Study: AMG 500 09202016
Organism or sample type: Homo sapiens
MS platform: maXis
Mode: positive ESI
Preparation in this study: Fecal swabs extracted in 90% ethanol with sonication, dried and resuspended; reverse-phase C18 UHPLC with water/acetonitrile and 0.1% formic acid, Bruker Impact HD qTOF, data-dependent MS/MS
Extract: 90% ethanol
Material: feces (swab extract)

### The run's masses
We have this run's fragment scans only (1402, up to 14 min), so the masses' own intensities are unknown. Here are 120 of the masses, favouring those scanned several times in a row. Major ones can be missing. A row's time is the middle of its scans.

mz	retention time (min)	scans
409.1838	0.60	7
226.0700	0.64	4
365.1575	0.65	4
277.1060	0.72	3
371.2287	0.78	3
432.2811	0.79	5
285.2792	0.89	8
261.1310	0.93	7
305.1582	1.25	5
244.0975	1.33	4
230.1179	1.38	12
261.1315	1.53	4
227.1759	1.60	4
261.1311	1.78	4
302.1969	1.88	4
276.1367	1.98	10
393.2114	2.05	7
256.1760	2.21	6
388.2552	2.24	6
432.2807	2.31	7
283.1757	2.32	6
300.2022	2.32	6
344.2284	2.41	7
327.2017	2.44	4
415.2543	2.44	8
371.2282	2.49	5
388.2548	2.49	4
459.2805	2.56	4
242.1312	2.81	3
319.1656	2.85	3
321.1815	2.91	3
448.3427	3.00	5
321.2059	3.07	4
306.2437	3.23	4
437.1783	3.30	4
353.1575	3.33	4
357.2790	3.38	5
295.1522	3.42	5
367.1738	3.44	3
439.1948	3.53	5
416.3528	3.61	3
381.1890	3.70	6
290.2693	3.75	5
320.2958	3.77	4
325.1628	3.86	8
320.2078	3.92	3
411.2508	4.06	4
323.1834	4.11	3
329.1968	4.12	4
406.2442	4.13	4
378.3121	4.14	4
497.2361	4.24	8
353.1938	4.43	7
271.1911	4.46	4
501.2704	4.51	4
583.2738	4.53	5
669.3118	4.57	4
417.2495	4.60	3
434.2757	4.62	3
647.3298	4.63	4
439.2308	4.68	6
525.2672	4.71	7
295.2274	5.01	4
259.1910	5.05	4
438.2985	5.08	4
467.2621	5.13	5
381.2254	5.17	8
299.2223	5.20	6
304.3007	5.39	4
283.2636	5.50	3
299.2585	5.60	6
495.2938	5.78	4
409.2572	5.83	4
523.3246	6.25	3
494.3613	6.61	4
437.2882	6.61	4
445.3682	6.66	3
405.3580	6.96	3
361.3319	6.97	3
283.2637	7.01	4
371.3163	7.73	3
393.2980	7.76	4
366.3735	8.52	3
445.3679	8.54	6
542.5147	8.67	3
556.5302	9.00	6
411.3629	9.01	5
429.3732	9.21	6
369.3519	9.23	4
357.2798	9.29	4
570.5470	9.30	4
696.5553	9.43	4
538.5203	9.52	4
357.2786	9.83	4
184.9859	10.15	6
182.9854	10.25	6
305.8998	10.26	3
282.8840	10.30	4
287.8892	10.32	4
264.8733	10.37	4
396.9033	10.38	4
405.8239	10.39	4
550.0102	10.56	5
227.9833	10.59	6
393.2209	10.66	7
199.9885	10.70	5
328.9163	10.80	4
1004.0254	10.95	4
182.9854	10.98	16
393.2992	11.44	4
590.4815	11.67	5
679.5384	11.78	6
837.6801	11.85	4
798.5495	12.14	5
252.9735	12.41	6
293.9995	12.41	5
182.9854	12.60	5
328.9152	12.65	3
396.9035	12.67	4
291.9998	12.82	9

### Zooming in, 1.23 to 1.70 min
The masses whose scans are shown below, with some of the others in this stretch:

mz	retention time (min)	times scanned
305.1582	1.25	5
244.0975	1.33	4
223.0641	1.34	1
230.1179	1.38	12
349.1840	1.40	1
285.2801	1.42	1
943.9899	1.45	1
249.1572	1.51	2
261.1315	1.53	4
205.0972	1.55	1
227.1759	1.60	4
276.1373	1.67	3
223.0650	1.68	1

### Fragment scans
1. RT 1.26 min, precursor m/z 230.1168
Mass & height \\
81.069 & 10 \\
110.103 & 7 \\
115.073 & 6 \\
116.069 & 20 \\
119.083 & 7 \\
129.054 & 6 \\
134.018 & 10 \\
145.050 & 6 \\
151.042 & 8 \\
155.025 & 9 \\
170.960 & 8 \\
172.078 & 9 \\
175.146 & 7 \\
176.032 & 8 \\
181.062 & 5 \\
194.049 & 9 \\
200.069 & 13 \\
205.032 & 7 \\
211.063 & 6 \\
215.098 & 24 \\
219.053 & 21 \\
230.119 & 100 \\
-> Ion formula C14H16NO2+; adduct and structure open. This scan alone may not settle the call.

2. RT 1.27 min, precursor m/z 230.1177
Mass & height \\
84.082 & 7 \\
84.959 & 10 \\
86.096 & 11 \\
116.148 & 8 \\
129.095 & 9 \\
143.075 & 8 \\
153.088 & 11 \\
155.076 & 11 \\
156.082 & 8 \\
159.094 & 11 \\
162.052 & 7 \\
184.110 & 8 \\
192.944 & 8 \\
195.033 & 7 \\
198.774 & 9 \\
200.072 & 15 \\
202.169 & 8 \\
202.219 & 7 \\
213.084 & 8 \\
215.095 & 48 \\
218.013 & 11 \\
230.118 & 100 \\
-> Ion formula C14H16NO2+; adduct and structure open.

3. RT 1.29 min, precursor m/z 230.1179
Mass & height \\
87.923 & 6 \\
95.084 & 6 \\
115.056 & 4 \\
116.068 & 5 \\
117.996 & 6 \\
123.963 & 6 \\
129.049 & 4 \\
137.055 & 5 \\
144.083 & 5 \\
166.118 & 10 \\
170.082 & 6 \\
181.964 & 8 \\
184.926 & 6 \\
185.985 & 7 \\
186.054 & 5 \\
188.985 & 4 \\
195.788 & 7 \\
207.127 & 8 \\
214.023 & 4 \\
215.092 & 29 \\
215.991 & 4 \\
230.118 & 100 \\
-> Ion formula C14H16NO2+; adduct and structure open. This scan alone may not settle the call.

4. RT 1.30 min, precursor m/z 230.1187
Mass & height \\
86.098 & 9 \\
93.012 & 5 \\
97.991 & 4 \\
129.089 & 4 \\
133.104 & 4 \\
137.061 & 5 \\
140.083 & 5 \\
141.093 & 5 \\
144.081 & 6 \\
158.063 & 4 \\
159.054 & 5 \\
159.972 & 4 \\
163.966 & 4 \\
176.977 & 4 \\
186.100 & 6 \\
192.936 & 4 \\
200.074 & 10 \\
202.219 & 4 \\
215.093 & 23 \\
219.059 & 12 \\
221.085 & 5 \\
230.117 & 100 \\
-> Ion formula C14H16NO2+; adduct and structure open. This scan alone may not settle the call.

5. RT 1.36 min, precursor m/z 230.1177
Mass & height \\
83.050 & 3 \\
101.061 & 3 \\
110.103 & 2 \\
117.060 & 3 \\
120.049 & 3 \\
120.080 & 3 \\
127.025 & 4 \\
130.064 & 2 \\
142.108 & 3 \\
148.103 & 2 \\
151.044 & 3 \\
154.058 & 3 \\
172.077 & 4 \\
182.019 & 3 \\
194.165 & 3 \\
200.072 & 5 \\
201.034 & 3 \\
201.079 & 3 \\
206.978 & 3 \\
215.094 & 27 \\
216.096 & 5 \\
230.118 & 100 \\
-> Tentative composition C14H16NO2+.

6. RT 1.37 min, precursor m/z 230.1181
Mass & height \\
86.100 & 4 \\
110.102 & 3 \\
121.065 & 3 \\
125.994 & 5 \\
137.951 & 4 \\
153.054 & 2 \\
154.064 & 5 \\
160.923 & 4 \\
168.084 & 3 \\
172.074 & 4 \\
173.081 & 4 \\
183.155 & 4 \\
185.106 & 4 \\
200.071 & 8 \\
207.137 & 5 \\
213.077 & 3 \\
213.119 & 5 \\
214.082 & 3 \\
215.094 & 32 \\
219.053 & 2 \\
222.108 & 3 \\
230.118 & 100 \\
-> Tentative composition C14H16NO2+.

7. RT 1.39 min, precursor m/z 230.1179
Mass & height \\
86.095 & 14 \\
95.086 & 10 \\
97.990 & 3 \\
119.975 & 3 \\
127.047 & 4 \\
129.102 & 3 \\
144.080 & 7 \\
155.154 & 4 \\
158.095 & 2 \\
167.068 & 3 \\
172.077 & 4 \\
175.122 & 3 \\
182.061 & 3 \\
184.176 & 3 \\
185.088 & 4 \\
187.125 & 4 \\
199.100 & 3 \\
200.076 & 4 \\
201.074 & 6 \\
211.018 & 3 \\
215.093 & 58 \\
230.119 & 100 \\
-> Tentative composition C14H16NO2+. Estimated probability 0.88.
Peaks:
95.086 C7H11+
144.080 C10H10N+ loss of C4H6O2
182.061 C12H8NO+
215.093 C13H13NO2+•
230.119 C14H16NO2+ (precursor)

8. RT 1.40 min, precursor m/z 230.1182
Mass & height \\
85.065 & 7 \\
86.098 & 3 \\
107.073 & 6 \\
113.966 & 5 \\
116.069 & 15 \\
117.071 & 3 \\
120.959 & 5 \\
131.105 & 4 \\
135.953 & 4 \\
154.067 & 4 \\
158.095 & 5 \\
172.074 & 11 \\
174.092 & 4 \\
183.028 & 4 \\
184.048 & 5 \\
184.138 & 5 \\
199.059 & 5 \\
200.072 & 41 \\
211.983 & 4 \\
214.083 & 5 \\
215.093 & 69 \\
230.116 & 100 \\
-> C14H16NO2+; most likely C14H15NO2 as [M+H]+. No structure assigned. Estimated probability 0.73.
Peaks:
85.065 C5H9O+
174.092 C11H12NO+ loss of C3H4O
200.072 C12H10NO2+ loss of C2H6
215.093 C13H13NO2+•
230.116 C14H16NO2+ (precursor)

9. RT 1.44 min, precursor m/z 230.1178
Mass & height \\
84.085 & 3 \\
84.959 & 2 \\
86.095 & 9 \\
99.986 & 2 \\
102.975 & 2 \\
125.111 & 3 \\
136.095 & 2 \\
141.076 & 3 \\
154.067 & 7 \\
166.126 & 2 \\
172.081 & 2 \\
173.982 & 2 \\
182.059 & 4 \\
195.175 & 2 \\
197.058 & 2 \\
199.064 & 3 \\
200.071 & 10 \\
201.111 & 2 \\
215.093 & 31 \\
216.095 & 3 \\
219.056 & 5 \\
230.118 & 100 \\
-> Ion formula C14H16NO2+; adduct and structure open. Estimated probability 0.93.
Peaks:
200.071 C12H10NO2+ loss of C2H6
215.093 C13H13NO2+•
230.118 C14H16NO2+ (precursor)

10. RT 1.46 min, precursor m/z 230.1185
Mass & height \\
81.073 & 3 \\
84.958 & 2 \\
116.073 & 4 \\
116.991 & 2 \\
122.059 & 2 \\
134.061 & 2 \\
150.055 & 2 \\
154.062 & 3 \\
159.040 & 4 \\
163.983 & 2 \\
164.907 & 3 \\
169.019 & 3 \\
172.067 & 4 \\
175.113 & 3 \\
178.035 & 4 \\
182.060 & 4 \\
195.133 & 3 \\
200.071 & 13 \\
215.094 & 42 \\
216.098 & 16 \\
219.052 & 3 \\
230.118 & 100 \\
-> Ion formula C14H16NO2+; adduct and structure open. This scan alone may not settle the call. Estimated probability 0.92.
Peaks:
122.059 C7H8NO+
134.061 C8H8NO+ loss of C6H8O
150.055 C8H8NO2+ loss of C6H8
182.060 C12H8NO+
200.071 C12H10NO2+ loss of C2H6
215.094 C13H13NO2+•
230.118 C14H16NO2+ (precursor)

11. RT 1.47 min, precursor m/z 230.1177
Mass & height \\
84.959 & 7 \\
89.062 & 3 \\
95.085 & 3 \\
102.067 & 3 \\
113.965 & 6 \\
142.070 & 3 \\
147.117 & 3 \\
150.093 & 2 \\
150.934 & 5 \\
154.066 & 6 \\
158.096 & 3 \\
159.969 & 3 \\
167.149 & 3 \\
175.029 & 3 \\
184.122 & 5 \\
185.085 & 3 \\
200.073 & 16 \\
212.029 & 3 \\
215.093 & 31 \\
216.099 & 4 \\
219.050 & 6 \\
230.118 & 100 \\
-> Tentative composition C14H16NO2+.

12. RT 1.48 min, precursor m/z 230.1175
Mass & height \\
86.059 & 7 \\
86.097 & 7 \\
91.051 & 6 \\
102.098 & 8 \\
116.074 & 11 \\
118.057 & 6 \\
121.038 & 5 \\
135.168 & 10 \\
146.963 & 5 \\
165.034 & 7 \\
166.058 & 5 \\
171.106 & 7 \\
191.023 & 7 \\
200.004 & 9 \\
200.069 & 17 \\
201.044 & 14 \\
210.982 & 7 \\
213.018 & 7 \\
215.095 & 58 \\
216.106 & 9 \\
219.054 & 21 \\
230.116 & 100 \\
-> Tentative composition C14H16NO2+.

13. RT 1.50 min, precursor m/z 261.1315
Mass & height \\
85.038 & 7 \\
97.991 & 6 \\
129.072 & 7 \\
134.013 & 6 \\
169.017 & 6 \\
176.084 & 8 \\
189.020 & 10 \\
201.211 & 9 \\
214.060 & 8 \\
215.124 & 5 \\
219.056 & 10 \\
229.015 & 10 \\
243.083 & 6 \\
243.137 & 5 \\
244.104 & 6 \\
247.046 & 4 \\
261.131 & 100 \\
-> Ion formula C10H22NaO6+; adduct and structure open. Another ion of the same compound would help confirm this.

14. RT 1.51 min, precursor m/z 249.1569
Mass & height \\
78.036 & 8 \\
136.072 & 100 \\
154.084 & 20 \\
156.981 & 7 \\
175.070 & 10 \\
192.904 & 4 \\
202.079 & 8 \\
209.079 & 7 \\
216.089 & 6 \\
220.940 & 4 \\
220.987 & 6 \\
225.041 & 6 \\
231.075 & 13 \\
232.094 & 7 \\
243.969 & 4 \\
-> Tentative composition C12H22N2NaO2+. Another ion of the same compound would help confirm this. Some main peaks are unassigned, so the spectrum may be mixed.

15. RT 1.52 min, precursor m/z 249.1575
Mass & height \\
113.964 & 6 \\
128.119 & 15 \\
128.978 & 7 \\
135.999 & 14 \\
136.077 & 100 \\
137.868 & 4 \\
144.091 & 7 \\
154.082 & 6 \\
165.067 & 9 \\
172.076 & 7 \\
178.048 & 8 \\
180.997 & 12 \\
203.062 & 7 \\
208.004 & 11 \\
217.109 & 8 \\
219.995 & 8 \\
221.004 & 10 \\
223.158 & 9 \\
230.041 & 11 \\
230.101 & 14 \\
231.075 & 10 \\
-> Tentative composition C12H22N2NaO2+. Another ion of the same compound would help confirm this.

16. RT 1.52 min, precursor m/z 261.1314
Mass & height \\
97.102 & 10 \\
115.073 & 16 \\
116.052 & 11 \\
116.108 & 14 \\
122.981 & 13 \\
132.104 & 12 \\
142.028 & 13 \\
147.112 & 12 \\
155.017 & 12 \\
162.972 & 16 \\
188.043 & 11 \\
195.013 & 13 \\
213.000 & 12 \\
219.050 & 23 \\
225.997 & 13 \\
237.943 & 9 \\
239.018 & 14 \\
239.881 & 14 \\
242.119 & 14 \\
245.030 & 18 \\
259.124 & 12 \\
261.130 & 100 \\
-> Tentative composition C10H22NaO6+. Another ion of the same compound would help confirm this. Some main peaks are unassigned, so the spectrum may be mixed.

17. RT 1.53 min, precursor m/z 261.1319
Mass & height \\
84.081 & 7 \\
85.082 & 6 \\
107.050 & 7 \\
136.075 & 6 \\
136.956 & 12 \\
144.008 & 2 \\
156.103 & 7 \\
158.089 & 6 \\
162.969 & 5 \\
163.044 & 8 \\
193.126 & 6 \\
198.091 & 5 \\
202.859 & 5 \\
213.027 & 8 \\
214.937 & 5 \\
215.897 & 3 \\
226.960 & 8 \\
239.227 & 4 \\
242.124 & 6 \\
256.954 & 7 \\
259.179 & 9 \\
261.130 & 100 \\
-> Low-mass fragments fit 107.050 C7H7O+, 84.081 C5H10N+. Commonly read as 84.081 (lysine or pipecolate immonium), though other structures fit. No confident formula. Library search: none.

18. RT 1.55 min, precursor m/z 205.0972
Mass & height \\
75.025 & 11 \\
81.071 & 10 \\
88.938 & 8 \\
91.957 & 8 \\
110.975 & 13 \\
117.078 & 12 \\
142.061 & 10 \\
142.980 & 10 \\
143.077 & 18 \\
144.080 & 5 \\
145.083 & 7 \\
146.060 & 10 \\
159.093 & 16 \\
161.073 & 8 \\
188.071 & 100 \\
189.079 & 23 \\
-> [M+H]+ of C11H12N2O2, probably Tryptophan, NC(Cc1c[nH]c2ccccc12)C(=O)O. This scan alone may not settle the call. Estimated probability 0.79.
Ranked candidates for C11H12N2O2 [M+H]+:
Tryptophan, NC(Cc1c[nH]c2ccccc12)C(=O)O: 0.79
other: 0.21
Peaks:
81.071 C6H9+
146.060 C9H8NO+ loss of C2H5NO
159.093 C10H11N2+ tryptophan immonium
188.071 C11H10NO2+ loss of NH3
189.079 C11H11NO2+•

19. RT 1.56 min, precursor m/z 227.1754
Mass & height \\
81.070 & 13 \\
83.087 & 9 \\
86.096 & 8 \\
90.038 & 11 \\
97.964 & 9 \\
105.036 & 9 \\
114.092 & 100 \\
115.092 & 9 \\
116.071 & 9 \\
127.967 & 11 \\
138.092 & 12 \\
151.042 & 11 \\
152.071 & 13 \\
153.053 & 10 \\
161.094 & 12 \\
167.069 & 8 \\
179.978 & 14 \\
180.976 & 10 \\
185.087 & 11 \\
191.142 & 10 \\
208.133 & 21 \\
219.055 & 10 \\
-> Tentative composition C12H23N2O2+.

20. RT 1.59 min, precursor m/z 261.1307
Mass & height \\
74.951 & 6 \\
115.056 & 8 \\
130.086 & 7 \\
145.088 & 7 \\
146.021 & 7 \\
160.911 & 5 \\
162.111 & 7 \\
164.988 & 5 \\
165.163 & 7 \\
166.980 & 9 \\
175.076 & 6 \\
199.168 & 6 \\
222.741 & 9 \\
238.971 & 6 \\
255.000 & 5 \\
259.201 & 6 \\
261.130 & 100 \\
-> Ion formula C10H22NaO6+; adduct and structure open. Another ion of the same compound would help confirm this.

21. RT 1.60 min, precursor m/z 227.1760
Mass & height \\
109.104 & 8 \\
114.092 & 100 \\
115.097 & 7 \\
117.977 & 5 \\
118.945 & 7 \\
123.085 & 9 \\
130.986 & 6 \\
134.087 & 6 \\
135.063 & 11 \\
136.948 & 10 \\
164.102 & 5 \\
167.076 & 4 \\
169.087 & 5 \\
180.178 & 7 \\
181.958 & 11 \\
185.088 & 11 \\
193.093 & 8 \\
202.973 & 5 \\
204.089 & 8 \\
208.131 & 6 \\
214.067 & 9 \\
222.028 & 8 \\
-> Tentative composition C12H23N2O2+. Estimated probability 0.54.
Peaks:
114.092 C6H12NO+

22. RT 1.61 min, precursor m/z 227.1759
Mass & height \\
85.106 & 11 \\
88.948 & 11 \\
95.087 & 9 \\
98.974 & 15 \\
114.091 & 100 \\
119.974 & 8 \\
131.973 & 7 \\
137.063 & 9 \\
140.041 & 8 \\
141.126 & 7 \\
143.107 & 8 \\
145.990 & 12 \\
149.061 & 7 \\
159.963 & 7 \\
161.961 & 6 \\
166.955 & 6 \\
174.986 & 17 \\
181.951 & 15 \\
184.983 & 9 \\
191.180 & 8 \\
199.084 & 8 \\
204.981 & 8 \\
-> Tentative composition C12H23N2O2+. Estimated probability 0.77.
Peaks:
114.091 C6H12NO+
143.107 C8H15O2+ loss of C4H8N2

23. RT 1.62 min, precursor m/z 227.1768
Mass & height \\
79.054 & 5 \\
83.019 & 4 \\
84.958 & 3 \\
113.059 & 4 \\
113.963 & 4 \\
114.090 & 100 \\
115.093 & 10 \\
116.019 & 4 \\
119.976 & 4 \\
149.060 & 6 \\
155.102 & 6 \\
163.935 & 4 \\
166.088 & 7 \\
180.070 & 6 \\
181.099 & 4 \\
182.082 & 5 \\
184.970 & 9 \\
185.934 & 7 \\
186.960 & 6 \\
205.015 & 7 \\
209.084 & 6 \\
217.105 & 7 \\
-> Tentative composition C12H23N2O2+. This scan alone may not settle the call. Some main peaks are unassigned, so the spectrum may be mixed.

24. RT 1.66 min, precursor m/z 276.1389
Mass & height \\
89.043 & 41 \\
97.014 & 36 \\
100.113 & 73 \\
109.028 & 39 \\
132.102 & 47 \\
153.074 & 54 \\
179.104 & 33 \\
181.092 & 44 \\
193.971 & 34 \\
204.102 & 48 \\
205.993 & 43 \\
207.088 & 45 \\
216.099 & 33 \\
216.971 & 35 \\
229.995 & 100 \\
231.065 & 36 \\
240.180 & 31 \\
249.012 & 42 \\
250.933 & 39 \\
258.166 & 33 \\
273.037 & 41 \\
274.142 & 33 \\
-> Low-mass fragments fit 132.102 C6H14NO2+. No confident formula. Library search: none.

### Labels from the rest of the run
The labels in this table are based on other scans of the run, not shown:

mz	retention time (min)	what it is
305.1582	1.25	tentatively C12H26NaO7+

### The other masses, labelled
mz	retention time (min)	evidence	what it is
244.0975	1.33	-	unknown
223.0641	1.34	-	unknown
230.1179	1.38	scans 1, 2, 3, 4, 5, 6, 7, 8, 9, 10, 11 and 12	probably C14H15NO2 [M+H]+
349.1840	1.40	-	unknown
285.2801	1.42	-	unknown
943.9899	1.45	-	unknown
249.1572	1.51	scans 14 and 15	tentatively C12H22N2NaO2+ (the spectrum may be mixed)
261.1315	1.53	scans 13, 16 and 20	probably C10H22NaO6+
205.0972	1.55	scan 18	likely Tryptophan, C11H12N2O2 [M+H]+
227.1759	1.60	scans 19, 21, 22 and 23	tentatively C12H23N2O2+
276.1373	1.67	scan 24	unknown
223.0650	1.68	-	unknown